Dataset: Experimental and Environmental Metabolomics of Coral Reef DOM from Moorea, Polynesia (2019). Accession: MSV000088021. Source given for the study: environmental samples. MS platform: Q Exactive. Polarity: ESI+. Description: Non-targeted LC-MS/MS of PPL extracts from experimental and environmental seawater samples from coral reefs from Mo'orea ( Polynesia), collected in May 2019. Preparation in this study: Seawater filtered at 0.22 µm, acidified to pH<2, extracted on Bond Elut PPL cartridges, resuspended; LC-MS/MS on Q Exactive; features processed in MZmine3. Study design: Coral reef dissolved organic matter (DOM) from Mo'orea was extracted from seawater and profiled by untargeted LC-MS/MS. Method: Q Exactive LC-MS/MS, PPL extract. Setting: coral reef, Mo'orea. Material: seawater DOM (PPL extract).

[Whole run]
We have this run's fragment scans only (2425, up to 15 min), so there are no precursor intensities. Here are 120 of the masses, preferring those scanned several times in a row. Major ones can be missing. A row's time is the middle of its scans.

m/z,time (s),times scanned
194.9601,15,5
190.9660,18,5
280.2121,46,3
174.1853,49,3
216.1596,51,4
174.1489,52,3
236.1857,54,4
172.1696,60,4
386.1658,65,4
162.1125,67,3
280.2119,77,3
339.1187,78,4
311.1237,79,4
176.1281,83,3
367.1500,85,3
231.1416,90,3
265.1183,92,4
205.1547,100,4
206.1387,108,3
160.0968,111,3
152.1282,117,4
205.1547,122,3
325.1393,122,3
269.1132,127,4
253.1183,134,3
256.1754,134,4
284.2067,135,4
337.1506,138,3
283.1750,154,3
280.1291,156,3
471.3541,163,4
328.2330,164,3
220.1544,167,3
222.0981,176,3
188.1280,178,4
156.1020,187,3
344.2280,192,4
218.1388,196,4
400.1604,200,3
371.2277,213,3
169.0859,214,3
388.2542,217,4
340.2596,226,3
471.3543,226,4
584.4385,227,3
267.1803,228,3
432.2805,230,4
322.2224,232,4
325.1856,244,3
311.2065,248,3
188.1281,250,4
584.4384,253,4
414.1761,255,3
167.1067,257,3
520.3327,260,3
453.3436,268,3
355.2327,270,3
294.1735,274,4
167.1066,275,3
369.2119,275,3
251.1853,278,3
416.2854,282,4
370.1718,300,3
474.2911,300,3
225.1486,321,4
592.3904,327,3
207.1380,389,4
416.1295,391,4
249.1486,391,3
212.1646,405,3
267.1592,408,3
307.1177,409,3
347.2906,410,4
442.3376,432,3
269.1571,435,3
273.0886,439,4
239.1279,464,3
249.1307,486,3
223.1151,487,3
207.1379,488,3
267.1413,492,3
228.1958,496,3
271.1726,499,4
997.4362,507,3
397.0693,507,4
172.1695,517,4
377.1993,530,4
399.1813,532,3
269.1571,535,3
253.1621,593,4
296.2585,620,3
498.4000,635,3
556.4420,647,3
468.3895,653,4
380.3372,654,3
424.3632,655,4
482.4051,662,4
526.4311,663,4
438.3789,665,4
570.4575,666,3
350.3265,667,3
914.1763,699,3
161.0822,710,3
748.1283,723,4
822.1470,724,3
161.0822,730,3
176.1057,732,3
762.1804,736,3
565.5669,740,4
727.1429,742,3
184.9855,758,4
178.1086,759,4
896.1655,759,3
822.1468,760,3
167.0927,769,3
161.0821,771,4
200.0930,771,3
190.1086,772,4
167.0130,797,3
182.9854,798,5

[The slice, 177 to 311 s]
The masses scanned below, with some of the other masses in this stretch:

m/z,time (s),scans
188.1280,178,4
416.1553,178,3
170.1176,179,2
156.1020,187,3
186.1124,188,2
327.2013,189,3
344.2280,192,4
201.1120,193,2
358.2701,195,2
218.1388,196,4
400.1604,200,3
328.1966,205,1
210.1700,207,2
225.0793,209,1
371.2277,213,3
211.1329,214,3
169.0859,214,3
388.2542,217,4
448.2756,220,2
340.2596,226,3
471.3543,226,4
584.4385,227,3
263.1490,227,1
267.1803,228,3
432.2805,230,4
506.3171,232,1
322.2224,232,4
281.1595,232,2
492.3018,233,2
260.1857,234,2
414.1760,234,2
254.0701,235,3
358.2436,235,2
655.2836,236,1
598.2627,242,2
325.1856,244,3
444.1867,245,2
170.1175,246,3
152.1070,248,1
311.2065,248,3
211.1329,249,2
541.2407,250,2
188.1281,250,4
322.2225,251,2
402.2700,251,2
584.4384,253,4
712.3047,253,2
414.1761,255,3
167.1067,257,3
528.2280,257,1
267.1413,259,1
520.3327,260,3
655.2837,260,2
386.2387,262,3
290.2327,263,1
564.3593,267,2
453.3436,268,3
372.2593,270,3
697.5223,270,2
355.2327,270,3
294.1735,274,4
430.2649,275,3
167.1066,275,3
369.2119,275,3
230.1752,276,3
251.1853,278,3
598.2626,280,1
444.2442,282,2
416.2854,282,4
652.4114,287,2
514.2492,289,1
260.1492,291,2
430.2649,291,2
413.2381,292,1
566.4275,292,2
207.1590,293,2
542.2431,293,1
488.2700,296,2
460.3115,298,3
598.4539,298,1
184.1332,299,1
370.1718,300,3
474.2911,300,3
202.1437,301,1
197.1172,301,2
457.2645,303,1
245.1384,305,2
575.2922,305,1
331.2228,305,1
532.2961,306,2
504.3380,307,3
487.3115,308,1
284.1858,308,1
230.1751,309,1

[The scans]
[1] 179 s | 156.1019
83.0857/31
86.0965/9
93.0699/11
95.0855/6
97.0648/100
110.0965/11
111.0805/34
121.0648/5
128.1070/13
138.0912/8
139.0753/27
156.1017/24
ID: [M+H]+ of C8H13NO2; best candidate, uncertain: Bemegride, CCC1(C)CC(=O)NC(=O)C1.
Chance of each structure for C8H13NO2 [M+H]+:
  Bemegride, CCC1(C)CC(=O)NC(=O)C1 (0.61)
  4-propan-2-ylpiperidine-2,6-dione, CC(C)C1CC(=O)NC(=O)C1 (0.07)
  3-ethyl-4-methylpiperidine-2,6-dione, CCC1C(=O)NC(=O)CC1C (0.04)
  4,4-dimethylazepane-2,7-dione, CC1(C)CCC(=O)NC(=O)C1 (0.03)
  none of these (0.25)
Assigned peaks:
  83.0857 C6H11+ (C2H3NO2 lost)
  86.0965 C5H12N+ (C3H2O2 lost)
  93.0699 C7H9+ (CH5NO2 lost)
  95.0855 C7H11+ (CH3NO2 lost)
  97.0648 C6H9O+ (C2H5NO lost)
  110.0965 C7H12N+ (CH2O2 lost)
  111.0805 C7H11O+ (CH3NO lost)
  121.0648 C8H9O+ (H2O + NH3 lost)
  128.1070 C7H14NO+ (CO lost)
  138.0912 C8H12NO+ (H2O lost)
  139.0753 C8H11O2+ (NH3 lost)
  156.1017 precursor

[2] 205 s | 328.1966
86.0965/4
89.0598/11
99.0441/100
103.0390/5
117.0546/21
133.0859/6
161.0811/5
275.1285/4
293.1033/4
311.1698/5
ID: C13H30NO8+; most likely C13H26O8 as [M+NH4]+. No structure assigned.
Assigned peaks:
  89.0598 C4H9O2+
  99.0441 C5H7O2+
  103.0390 C4H7O3+
  117.0546 C5H9O3+
  133.0859 C6H13O3+
  161.0811 C7H13O4+
  311.1698 C13H27O8+ (NH3 lost)

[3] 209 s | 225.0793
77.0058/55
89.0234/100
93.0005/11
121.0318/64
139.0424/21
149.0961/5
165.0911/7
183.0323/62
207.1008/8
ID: C8H17O5S+; most likely C8H16O5S as [M+H]+. No structure assigned.
Assigned peaks:
  77.0058 C2H5OS+
  89.0234 C3H5O3+
  93.0005 C2H5O2S+
  121.0318 C4H9O2S+
  139.0424 C4H11O3S+ (C4H6O2 lost)
  183.0323 C5H11O5S+ (C3H6 lost)

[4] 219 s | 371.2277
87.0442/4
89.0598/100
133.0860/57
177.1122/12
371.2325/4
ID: Composition C16H35O9+; not identified further. Likely class: Organooxygen compounds.
Assigned peaks:
  87.0442 C4H7O2+
  89.0598 C4H9O2+
  133.0860 C6H13O3+
  177.1122 C8H17O4+

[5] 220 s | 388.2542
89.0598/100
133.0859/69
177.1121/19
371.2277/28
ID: Best structure, with high confidence: Octaethylene glycol, OCCOCCOCCOCCOCCOCCOCCOCCO (C16H34O9, [M+NH4]+).
Chance of each structure for C16H34O9 [M+NH4]+:
  Octaethylene glycol, OCCOCCOCCOCCOCCOCCOCCOCCO (0.92)
  none of these (0.08)
Assigned peaks:
  89.0598 C4H9O2+ (piece *CCOCCO)
  133.0859 C6H13O3+ (piece *CCOCCOCCO)
  177.1121 C8H17O4+ (piece *CCOCCOCCOCCO)
  371.2277 C16H35O9+ (NH3 lost)

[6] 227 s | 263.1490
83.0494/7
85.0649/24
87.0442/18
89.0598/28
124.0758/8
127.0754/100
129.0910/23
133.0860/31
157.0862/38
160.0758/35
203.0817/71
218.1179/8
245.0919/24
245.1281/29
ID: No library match. Formula: undetermined. Fragments with one fitting formula: 157.0862 C8H13O3+, 133.0860 C6H13O3+, 129.0910 C7H13O2+, 127.0754 C7H11O2+, 124.0758 C7H10NO+, 89.0598 C4H9O2+, 87.0442 C4H7O2+, 85.0649 C5H9O+, 83.0494 C5H7O+. Often a marker: 133.0860 (polyethylene glycol unit), 89.0598 (polyethylene glycol unit); isomers are possible.

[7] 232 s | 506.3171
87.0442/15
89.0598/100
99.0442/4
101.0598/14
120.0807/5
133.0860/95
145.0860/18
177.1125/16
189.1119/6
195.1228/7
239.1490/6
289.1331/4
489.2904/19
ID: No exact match. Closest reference: dodecaethylene glycol, OCCOCCOCCOCCOCCOCCOCCOCCOCCOCCOCCOCCO ([M+NH4]+ 564.3590), shifted by -58.0419 (-C3H6O). Formula C21H44O12, [M+NH4]+. Treat the relationship as a lead only.
Assigned peaks:
  87.0442 C4H7O2+
  89.0598 C4H9O2+
  120.0807 C8H10N+
  133.0860 C6H13O3+
  177.1125 C8H17O4+
  489.2904 C21H45O12+ (NH3 lost)

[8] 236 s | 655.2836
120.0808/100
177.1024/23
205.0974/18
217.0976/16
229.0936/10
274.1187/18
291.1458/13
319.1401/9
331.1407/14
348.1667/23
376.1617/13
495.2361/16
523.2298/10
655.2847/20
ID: C30H39N8O9+; most likely C30H38N8O9 as [M+H]+. No structure assigned.
Assigned peaks:
  120.0808 C8H10N+
  177.1024 C10H13N2O+
  205.0974 C11H13N2O2+
  217.0976 C12H13N2O2+
  274.1187 C14H16N3O3+
  291.1458 C14H19N4O3+
  319.1401 C15H19N4O4+
  348.1667 C16H22N5O4+
  376.1617 C17H22N5O5+
  495.2361 C25H31N6O5+
  523.2298 C26H31N6O6+
  655.2847 precursor

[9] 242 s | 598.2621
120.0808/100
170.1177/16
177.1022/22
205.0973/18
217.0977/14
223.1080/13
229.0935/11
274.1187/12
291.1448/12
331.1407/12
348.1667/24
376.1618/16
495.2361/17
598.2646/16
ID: C28H36N7O8+; most likely C28H35N7O8 as [M+H]+. No structure assigned.
Assigned peaks:
  120.0808 C8H10N+
  170.1177 C9H16NO2+
  177.1022 C10H13N2O+
  205.0973 C11H13N2O2+
  217.0977 C12H13N2O2+
  223.1080 C11H15N2O3+
  229.0935 C8H13N4O4+
  274.1187 C14H16N3O3+
  331.1407 C16H19N4O4+
  348.1667 C16H22N5O4+
  376.1618 C17H22N5O5+
  495.2361 C25H31N6O5+
  598.2646 precursor

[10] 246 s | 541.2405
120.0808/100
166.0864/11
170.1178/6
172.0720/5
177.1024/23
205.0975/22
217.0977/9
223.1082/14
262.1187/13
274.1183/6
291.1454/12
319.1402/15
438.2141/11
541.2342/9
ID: C26H33N6O7+; most likely C26H32N6O7 as [M+H]+. No structure assigned.
Assigned peaks:
  120.0808 C8H10N+
  166.0864 C9H12NO2+
  170.1178 C9H16NO2+
  172.0720 C6H10N3O3+
  177.1024 C10H13N2O+
  205.0975 C11H13N2O2+
  217.0977 C12H13N2O2+
  223.1082 C11H15N2O3+
  262.1187 C13H16N3O3+
  274.1183 C14H16N3O3+
  291.1454 C14H19N4O3+
  319.1402 C15H19N4O4+
  438.2141 C23H28N5O4+

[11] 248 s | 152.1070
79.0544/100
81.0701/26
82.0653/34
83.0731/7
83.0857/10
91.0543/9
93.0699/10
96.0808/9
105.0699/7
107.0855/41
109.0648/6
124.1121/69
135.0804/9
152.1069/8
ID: Composition C9H14NO+; not identified further.
Assigned peaks:
  79.0544 C6H7+ (C3H7NO lost)
  81.0701 C6H9+ (C3H5NO lost)
  82.0653 C5H8N+ (C4H6O lost)
  83.0857 C6H11+ (C3H3NO lost)
  91.0543 C7H7+ (C2H7NO lost)
  93.0699 C7H9+ (C2H5NO lost)
  96.0808 C6H10N+ (C3H4O lost)
  105.0699 C8H9+ (CH5NO lost)
  107.0855 C8H11+ (CH3NO lost)
  109.0648 C7H9O+ (C2H5N lost)
  124.1121 C8H14N+ (CO lost)
  135.0804 C9H11O+ (NH3 lost)
  152.1069 precursor

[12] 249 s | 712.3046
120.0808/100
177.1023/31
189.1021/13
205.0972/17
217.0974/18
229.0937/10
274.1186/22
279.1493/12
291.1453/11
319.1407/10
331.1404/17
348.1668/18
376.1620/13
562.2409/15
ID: C32H42N9O10+; most likely C32H41N9O10 as [M+H]+. No structure assigned. Likely class: Polypeptides.
Assigned peaks:
  120.0808 C8H10N+
  177.1023 C10H13N2O+
  189.1021 C11H13N2O+
  205.0972 C11H13N2O2+
  217.0974 C12H13N2O2+
  274.1186 C14H16N3O3+
  279.1493 C18H19N2O+
  291.1453 C14H19N4O3+
  331.1404 C16H19N4O4+
  348.1668 C16H22N5O4+

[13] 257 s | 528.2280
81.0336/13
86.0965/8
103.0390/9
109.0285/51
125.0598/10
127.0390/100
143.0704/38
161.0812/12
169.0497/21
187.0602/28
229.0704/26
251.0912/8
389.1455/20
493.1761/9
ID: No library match. Formula: undetermined. Fragments with one fitting formula: 169.0497 C8H9O4+, 161.0812 C7H13O4+, 143.0704 C7H11O3+, 127.0390 C6H7O3+, 125.0598 C7H9O2+, 109.0285 C6H5O2+, 103.0390 C4H7O3+, 86.0965 C5H12N+, 81.0336 C5H5O+.

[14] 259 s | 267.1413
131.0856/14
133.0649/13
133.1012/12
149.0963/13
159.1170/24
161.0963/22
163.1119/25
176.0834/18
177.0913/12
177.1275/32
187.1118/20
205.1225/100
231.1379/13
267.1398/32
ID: Best ion formula, uncertain: C15H23O2S+.
Assigned peaks:
  131.0856 C10H11+
  133.0649 C9H9O+
  133.1012 C10H13+
  149.0963 C10H13O+
  159.1170 C12H15+
  161.0963 C11H13O+
  163.1119 C11H15O+
  176.0834 C11H12O2+•
  177.0913 C11H13O2+ (C4H10S lost)
  177.1275 C12H17O+ (C3H6OS lost)
  187.1118 C13H15O+
  205.1225 C13H17O2+ (C2H6S lost)
  231.1379 C15H19O2+
  267.1398 precursor

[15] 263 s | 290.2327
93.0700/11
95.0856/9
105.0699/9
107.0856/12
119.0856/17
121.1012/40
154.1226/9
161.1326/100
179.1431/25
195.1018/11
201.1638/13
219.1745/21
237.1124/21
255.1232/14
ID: C15H32NO4+; most likely C15H28O4 as [M+NH4]+. No structure assigned.
Assigned peaks:
  93.0700 C7H9+
  95.0856 C7H11+
  105.0699 C8H9+
  107.0856 C8H11+
  119.0856 C9H11+
  121.1012 C9H13+
  154.1226 C9H16NO+
  161.1326 C12H17+
  179.1431 C12H19O+
  201.1638 C15H21+
  219.1745 C15H23O+

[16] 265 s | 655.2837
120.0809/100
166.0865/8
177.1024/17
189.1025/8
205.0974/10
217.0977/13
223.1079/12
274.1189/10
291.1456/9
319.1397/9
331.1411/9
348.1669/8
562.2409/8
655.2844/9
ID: C30H39N8O9+; most likely C30H38N8O9 as [M+H]+. No structure assigned. Likely class: Polypeptides.
Assigned peaks:
  120.0809 C8H10N+
  166.0865 C9H12NO2+
  177.1024 C10H13N2O+
  189.1025 C11H13N2O+
  205.0974 C11H13N2O2+
  217.0977 C12H13N2O2+
  223.1079 C11H15N2O3+
  274.1189 C14H16N3O3+
  291.1456 C14H19N4O3+
  348.1669 C16H22N5O4+
  562.2409 C28H32N7O6+ (C2H7NO3 lost)
  655.2844 precursor

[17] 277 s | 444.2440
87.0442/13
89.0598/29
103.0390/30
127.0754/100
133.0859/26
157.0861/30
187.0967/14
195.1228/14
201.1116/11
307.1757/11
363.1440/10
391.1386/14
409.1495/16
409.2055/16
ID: C18H38NO11+; most likely C18H34O11 as [M+NH4]+. No structure assigned.
Assigned peaks:
  87.0442 C4H7O2+
  89.0598 C4H9O2+
  103.0390 C4H7O3+
  127.0754 C7H11O2+
  133.0859 C6H13O3+
  157.0861 C8H13O3+
  187.0967 C9H15O4+
  195.1228 C8H19O5+
  201.1116 C10H17O4+
  307.1757 C14H27O7+

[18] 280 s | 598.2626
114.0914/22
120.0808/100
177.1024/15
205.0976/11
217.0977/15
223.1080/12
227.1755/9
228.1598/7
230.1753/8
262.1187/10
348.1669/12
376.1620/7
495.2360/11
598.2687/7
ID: C28H36N7O8+; most likely C28H35N7O8 as [M+H]+. No structure assigned.
Assigned peaks:
  114.0914 C6H12NO+
  120.0808 C8H10N+
  177.1024 C10H13N2O+
  205.0976 C11H13N2O2+
  217.0977 C12H13N2O2+
  223.1080 C11H15N2O3+
  227.1755 C12H23N2O2+
  228.1598 C12H22NO3+
  230.1753 C12H24NO3+
  262.1187 C13H16N3O3+
  348.1669 C16H22N5O4+
  376.1620 C17H22N5O5+
  495.2360 C25H31N6O5+
  598.2687 precursor

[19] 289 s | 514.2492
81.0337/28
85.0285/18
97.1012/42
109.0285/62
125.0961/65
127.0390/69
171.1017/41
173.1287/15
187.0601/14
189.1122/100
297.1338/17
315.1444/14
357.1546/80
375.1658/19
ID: Best ion formula, uncertain: C21H40NO13+.
Assigned peaks:
  81.0337 C5H5O+
  85.0285 C4H5O2+
  97.1012 C7H13+
  109.0285 C6H5O2+
  125.0961 C8H13O+
  127.0390 C6H7O3+
  171.1017 C9H15O3+
  187.0601 C8H11O5+
  189.1122 C9H17O4+

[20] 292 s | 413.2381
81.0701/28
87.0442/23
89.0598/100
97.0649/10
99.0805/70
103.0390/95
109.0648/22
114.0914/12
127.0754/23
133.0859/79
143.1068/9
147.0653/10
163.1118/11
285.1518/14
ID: Composition C18H37O10+; not identified further.
Assigned peaks:
  81.0701 C6H9+
  87.0442 C4H7O2+
  89.0598 C4H9O2+
  97.0649 C6H9O+
  99.0805 C6H11O+
  103.0390 C4H7O3+
  109.0648 C7H9O+
  127.0754 C7H11O2+
  133.0859 C6H13O3+
  143.1068 C8H15O2+
  147.0653 C6H11O4+
  163.1118 C11H15O+

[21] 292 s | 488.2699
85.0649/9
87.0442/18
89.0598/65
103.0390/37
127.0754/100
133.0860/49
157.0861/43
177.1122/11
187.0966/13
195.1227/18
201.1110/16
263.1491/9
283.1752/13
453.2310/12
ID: C20H42NO12+; most likely C20H38O12 as [M+NH4]+. No structure assigned.
Assigned peaks:
  85.0649 C5H9O+
  87.0442 C4H7O2+
  89.0598 C4H9O2+
  103.0390 C4H7O3+
  127.0754 C7H11O2+
  133.0860 C6H13O3+
  157.0861 C8H13O3+
  177.1122 C8H17O4+
  187.0966 C9H15O4+
  195.1227 C8H19O5+
  263.1491 C12H23O6+
  283.1752 C12H27O7+

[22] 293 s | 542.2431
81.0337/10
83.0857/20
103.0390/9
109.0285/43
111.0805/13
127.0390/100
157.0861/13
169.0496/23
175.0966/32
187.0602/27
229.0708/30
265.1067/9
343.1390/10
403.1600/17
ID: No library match. Ranked ion formulas (unconfirmed): C26H40NO9S+ 0.12. Fragments with one fitting formula: 169.0496 C8H9O4+, 157.0861 C8H13O3+, 127.0390 C6H7O3+, 111.0805 C7H11O+, 109.0285 C6H5O2+, 103.0390 C4H7O3+, 83.0857 C6H11+, 81.0337 C5H5O+.

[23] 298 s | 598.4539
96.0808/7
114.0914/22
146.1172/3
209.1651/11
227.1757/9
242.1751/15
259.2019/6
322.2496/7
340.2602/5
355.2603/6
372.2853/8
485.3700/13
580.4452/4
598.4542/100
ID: C31H60N5O6+; most likely C31H59N5O6 as [M+H]+. No structure assigned.
Chance of each structure for C31H59N5O6 [M+H]+:
  COC(=O)CCCCCNC(=O)CCCCCNC(=O)CCCCCNC(=O)CCCCCNC(=O)CCCCCN (in silico) (0.18)
  none of these (0.82)
Assigned peaks:
  96.0808 C6H10N+
  114.0914 C6H12NO+
  146.1172 C7H16NO2+
  209.1651 C12H21N2O+
  227.1757 C12H23N2O2+
  242.1751 C13H24NO3+
  259.2019 C13H27N2O3+
  322.2496 C18H32N3O2+
  340.2602 C18H34N3O3+
  355.2603 C19H35N2O4+
  372.2853 C19H38N3O4+
  485.3700 C25H49N4O5+
  580.4452 C31H58N5O5+ (H2O lost)
  598.4542 precursor

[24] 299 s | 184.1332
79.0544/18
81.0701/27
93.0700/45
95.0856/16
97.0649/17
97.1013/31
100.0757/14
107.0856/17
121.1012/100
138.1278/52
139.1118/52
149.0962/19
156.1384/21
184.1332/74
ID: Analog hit: Sebacic acid | O=C(O)CCCCCCCCC(=O)O | [M+H-H2O]+ | delta -0.9840 | +HN -O. That gives C10H18NO2+. The link is tentative.
Assigned peaks:
  79.0544 C6H7+
  81.0701 C6H9+
  93.0700 C7H9+ (C3H9NO2 lost)
  95.0856 C7H11+ (C3H7NO2 lost)
  97.0649 C6H9O+ (C4H9NO lost)
  97.1013 C7H13+ (C3H5NO2 lost)
  107.0856 C8H11+ (C2H7NO2 lost)
  121.1012 C9H13+ (CH5NO2 lost)
  138.1278 C9H16N+ (CH2O2 lost)
  139.1118 C9H15O+ (CH3NO lost)
  149.0962 C10H13O+ (H2O + NH3 lost)
  156.1384 C9H18NO+ (CO lost)
  184.1332 precursor

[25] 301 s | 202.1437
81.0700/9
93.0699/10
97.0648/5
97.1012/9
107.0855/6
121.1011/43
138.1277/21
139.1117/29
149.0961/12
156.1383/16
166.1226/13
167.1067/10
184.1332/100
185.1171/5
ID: [M+H]+ of C10H19NO3; best candidate, uncertain: 10-amino-10-oxodecanoic acid, NC(=O)CCCCCCCCC(=O)O. Likely class: Fatty Acyls.
Chance of each structure for C10H19NO3 [M+H]+:
  10-amino-10-oxodecanoic acid, NC(=O)CCCCCCCCC(=O)O (0.62)
  8-amino-3,6-dimethyl-8-oxooctanoic acid, CC(CCC(C)CC(=O)O)CC(N)=O (0.08)
  none of these (0.30)
Assigned peaks:
  81.0700 C6H9+
  93.0699 C7H9+
  97.0648 C6H9O+
  97.1012 C7H13+
  107.0855 C8H11+
  121.1011 C9H13+
  138.1277 C9H16N+ (CH2O2 + H2O lost)
  139.1117 C9H15O+ (CH5NO2 lost)
  149.0961 C10H13O+ (2 H2O + NH3 lost)
  156.1383 C9H18NO+ (CH2O2 lost)
  166.1226 C10H16NO+ (2 H2O lost)
  167.1067 C10H15O2+ (H2O + NH3 lost)
  184.1332 C10H18NO2+ (H2O lost)
  185.1171 C10H17O3+ (NH3 lost)

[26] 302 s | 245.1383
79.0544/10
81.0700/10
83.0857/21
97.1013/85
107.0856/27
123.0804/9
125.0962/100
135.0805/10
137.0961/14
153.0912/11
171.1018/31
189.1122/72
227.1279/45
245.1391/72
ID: Composition C12H21O5+; not identified further.
Assigned peaks:
  79.0544 C6H7+
  81.0700 C6H9+
  83.0857 C6H11+
  97.1013 C7H13+
  107.0856 C8H11+
  123.0804 C8H11O+
  125.0962 C8H13O+
  135.0805 C9H11O+
  137.0961 C9H13O+
  153.0912 C9H13O2+ (C3H8O3 lost)
  171.1018 C9H15O3+ (C3H6O2 lost)
  189.1122 C9H17O4+ (C3H4O lost)
  227.1279 C12H19O4+ (H2O lost)
  245.1391 precursor

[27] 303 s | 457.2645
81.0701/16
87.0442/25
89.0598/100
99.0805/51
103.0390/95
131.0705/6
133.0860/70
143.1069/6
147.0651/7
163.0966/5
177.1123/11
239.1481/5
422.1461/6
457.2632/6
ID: C20H41O11+; most likely C20H40O11 as [M+H]+. No structure assigned.
Assigned peaks:
  81.0701 C6H9+
  87.0442 C4H7O2+
  89.0598 C4H9O2+
  99.0805 C6H11O+
  103.0390 C4H7O3+
  131.0705 C6H11O3+
  133.0860 C6H13O3+
  143.1069 C8H15O2+
  147.0651 C6H11O4+
  163.0966 C7H15O4+
  177.1123 C8H17O4+
  239.1481 C10H23O6+
  457.2632 precursor

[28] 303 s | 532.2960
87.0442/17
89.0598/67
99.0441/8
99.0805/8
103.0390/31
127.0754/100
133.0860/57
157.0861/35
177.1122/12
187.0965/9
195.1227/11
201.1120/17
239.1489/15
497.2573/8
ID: C22H46NO13+; most likely C22H42O13 as [M+NH4]+. No structure assigned.
Assigned peaks:
  87.0442 C4H7O2+
  89.0598 C4H9O2+
  99.0441 C5H7O2+
  99.0805 C6H11O+
  103.0390 C4H7O3+
  127.0754 C7H11O2+
  133.0860 C6H13O3+
  157.0861 C8H13O3+
  177.1122 C8H17O4+
  187.0965 C9H15O4+
  195.1227 C8H19O5+
  201.1120 C10H17O4+
  239.1489 C10H23O6+

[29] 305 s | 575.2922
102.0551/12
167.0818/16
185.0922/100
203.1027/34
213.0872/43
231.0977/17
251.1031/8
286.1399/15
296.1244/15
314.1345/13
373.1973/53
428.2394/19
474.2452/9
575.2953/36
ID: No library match. Ranked ion formulas (unconfirmed): C25H43N4O11+ 0.82. The first would be C25H42N4O11 as [M+H]+. If C25H43N4O11+: peaks explained: 474.2452 C21H36N3O9+, 428.2394 C20H34N3O7+, 373.1973 C17H29N2O7+, 314.1345 C13H20N3O6+, 296.1244 C13H18N3O5+, 286.1399 C12H20N3O5+, 251.1031 C12H15N2O4+, 231.0977 C9H15N2O5+, 213.0872 C9H13N2O4+, 203.1027 C8H15N2O4+, 185.0922 C8H13N2O3+, 167.0818 C8H11N2O2+, 102.0551 C4H8NO2+.

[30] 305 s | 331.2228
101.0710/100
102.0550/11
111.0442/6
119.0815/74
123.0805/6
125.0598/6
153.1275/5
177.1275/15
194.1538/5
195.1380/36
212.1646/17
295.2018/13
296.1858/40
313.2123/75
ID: C16H31N2O5+; most likely C16H30N2O5 as [M+H]+. No structure assigned.
Assigned peaks:
  101.0710 C4H9N2O+
  102.0550 C4H8NO2+
  111.0442 C6H7O2+
  119.0815 C4H11N2O2+
  123.0805 C8H11O+
  125.0598 C7H9O2+
  153.1275 C10H17O+
  177.1275 C12H17O+
  194.1538 C12H20NO+
  195.1380 C12H19O2+
  212.1646 C12H22NO2+
  295.2018 C16H27N2O3+ (2 H2O lost)
  296.1858 C16H26NO4+ (H2O + NH3 lost)
  313.2123 C16H29N2O4+ (H2O lost)

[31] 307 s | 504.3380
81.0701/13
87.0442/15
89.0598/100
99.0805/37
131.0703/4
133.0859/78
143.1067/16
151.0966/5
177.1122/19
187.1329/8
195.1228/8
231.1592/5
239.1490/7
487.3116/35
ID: C22H50NO11+; most likely C22H46O11 as [M+NH4]+. No structure assigned. Likely class: Organooxygen compounds.
Assigned peaks:
  81.0701 C6H9+
  87.0442 C4H7O2+
  89.0598 C4H9O2+
  99.0805 C6H11O+
  131.0703 C6H11O3+
  133.0859 C6H13O3+
  143.1067 C8H15O2+
  151.0966 C6H15O4+
  177.1122 C8H17O4+
  187.1329 C10H19O3+
  195.1228 C8H19O5+
  231.1592 C12H23O4+
  239.1490 C10H23O6+
  487.3116 C22H47O11+ (NH3 lost)

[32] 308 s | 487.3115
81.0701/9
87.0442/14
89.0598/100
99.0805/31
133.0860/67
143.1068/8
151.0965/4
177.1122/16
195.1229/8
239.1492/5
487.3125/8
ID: Elutes with scan 31, and the two masses fit one molecule, C22H46O11, as [M+NH4]+ there and [M+H]+ here. So this ion is probably C22H47O11+.
Assigned peaks:
  81.0701 C6H9+
  87.0442 C4H7O2+
  89.0598 C4H9O2+
  99.0805 C6H11O+
  133.0860 C6H13O3+
  143.1068 C8H15O2+
  151.0965 C6H15O4+
  177.1122 C8H17O4+
  195.1229 C8H19O5+
  239.1492 C10H23O6+
  487.3125 precursor

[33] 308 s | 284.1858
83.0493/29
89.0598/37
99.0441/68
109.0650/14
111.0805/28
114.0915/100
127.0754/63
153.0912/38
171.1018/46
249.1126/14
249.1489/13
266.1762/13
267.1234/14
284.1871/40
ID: Composition C15H26NO4+; not identified further.
Assigned peaks:
  83.0493 C5H7O+
  99.0441 C5H7O2+
  109.0650 C7H9O+
  111.0805 C7H11O+
  127.0754 C7H11O2+
  153.0912 C9H13O2+
  171.1018 C9H15O3+
  249.1489 C15H21O3+ (H2O + NH3 lost)
  284.1871 precursor

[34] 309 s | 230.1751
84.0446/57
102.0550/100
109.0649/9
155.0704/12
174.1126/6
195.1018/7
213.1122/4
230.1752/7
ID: C12H24NO3+; most likely C12H23NO3 as [M+H]+. No structure assigned.
Assigned peaks:
  84.0446 C4H6NO+
  102.0550 C4H8NO2+
  109.0649 C7H9O+
  174.1126 C8H16NO3+ (C4H8 lost)
  230.1752 precursor

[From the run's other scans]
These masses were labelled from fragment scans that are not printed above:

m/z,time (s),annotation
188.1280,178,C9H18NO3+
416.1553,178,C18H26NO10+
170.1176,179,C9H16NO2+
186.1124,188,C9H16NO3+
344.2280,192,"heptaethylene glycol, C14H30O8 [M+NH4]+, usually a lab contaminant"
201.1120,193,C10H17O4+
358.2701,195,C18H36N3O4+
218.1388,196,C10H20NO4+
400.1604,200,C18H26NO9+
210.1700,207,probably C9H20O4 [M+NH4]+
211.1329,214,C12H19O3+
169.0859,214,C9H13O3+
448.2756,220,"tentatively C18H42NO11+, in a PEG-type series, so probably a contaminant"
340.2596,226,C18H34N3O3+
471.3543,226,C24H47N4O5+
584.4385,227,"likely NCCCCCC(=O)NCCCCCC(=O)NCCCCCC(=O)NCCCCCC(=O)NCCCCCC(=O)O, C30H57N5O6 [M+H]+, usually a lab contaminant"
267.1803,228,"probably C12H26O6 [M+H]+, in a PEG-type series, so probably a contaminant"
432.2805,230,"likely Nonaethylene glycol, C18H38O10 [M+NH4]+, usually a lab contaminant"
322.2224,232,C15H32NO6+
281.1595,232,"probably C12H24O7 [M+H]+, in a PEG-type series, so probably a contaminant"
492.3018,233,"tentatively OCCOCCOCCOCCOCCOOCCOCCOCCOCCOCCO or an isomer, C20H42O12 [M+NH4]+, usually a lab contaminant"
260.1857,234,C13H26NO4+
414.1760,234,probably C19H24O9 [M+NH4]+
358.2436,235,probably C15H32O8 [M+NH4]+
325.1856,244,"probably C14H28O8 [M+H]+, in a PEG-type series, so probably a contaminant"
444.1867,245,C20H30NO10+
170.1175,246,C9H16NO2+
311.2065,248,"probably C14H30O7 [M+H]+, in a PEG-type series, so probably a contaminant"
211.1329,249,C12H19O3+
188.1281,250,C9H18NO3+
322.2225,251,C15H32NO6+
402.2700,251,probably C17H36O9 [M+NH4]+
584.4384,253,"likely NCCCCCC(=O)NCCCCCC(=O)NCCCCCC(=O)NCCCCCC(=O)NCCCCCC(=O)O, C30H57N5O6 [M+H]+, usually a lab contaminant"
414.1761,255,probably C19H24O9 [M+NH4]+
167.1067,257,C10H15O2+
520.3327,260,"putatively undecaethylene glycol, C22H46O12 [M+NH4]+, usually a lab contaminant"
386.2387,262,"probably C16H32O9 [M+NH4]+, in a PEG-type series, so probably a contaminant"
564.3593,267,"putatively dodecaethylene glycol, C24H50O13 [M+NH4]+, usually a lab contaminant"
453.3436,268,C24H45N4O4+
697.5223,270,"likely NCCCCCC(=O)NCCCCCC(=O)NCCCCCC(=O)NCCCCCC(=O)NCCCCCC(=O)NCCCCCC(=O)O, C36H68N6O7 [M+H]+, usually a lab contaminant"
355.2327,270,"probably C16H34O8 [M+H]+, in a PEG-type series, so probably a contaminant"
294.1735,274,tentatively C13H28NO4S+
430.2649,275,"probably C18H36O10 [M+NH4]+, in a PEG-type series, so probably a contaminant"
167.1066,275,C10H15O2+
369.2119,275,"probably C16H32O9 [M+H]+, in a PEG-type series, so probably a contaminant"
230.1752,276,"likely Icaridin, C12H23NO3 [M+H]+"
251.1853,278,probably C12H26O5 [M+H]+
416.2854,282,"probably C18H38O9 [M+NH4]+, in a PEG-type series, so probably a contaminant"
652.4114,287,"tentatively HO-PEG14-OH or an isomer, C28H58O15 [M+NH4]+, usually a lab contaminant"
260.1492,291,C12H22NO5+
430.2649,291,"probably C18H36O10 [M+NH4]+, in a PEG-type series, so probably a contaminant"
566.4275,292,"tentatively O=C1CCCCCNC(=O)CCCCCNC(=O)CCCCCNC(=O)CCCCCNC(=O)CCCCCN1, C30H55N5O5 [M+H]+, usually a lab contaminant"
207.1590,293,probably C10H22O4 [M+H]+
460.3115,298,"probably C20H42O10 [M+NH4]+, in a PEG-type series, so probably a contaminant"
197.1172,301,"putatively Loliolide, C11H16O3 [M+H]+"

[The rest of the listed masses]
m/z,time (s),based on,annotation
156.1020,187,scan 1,"tentatively Bemegride, C8H13NO2 [M+H]+"
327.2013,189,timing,"probably [M+H]+ of the molecule that gives 344.2280 (heptaethylene glycol), usually a lab contaminant"
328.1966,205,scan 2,probably C13H26O8 [M+NH4]+
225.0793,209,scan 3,probably C8H16O5S [M+H]+
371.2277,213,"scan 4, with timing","probably [M+H]+ of the molecule that gives 388.2542 (Octaethylene glycol), usually a lab contaminant"
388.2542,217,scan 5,"Octaethylene glycol, C16H34O9 [M+NH4]+, usually a lab contaminant"
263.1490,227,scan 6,unlabelled
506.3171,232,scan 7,"probably C21H44O12 [M+NH4]+, in a PEG-type series, so probably a contaminant"
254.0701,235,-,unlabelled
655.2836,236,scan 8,probably C30H38N8O9 [M+H]+
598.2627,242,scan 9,probably C28H35N7O8 [M+H]+
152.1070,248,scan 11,C9H14NO+
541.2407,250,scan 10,probably C26H32N6O7 [M+H]+
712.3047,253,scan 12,probably C32H41N9O10 [M+H]+
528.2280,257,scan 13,unlabelled
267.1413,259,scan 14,tentatively C15H23O2S+
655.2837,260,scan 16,probably C30H38N8O9 [M+H]+
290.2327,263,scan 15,probably C15H28O4 [M+NH4]+
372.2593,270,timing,"probably [M+NH4]+ of the molecule that gives 355.2327 (C16H34O8), in a PEG-type series, so probably a contaminant"
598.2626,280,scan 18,probably C28H35N7O8 [M+H]+
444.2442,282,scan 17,"probably C18H34O11 [M+NH4]+, in a PEG-type series, so probably a contaminant"
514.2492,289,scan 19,tentatively C21H40NO13+
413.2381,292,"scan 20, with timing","probably [M+H]+ of the molecule that gives 430.2649 (C18H36O10), in a PEG-type series, so probably a contaminant"
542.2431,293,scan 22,unlabelled
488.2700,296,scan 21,"probably C20H38O12 [M+NH4]+, in a PEG-type series, so probably a contaminant"
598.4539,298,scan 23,probably C31H59N5O6 [M+H]+
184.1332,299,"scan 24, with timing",probably [M+H-H2O]+ of the molecule that gives 202.1437 (tentatively 10-amino-10-oxodecanoic acid)
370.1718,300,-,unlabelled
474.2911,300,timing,"probably [M+NH4]+ of the molecule that gives 457.2645 (C20H40O11), in a PEG-type series, so probably a contaminant"
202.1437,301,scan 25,"tentatively 10-amino-10-oxodecanoic acid, C10H19NO3 [M+H]+"
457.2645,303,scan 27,"probably C20H40O11 [M+H]+, in a PEG-type series, so probably a contaminant"
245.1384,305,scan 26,C12H21O5+
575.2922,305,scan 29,unlabelled
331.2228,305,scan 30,probably C16H30N2O5 [M+H]+
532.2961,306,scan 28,"probably C22H42O13 [M+NH4]+, in a PEG-type series, so probably a contaminant"
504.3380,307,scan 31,"probably C22H46O11 [M+NH4]+, in a PEG-type series, so probably a contaminant"
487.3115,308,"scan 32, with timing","probably [M+H]+ of the molecule that gives 504.3380 (C22H46O11), in a PEG-type series, so probably a contaminant"
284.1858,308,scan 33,C15H26NO4+
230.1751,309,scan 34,probably C12H23NO3 [M+H]+

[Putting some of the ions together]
- At 192 s, 2 masses probably come from one molecule, heptaethylene glycol (C14H30O8), usually a lab contaminant: 344.2280 [M+NH4]+ and 327.2013 [M+H]+.
- At 217 s, 2 masses probably come from one molecule, Octaethylene glycol (C16H34O9), usually a lab contaminant: 388.2542 [M+NH4]+ and 371.2277 [M+H]+.
- At 270 s, 2 masses probably come from one molecule, C16H34O8, in a PEG-type series, so probably a contaminant: 355.2327 [M+H]+ and 372.2593 [M+NH4]+.
- At 291 s, 2 masses probably come from one molecule, C18H36O10, in a PEG-type series, so probably a contaminant: 430.2649 [M+NH4]+ and 413.2381 [M+H]+.
- At 301 s, 2 masses probably come from one molecule, tentatively 10-amino-10-oxodecanoic acid (C10H19NO3): 202.1437 [M+H]+ and 184.1332 [M+H-H2O]+.
- At 303 s, 2 masses probably come from one molecule, C20H40O11, in a PEG-type series, so probably a contaminant: 457.2645 [M+H]+ and 474.2911 [M+NH4]+.
- At 307 s, 2 masses probably come from one molecule, C22H46O11, in a PEG-type series, so probably a contaminant: 504.3380 [M+NH4]+ and 487.3115 [M+H]+.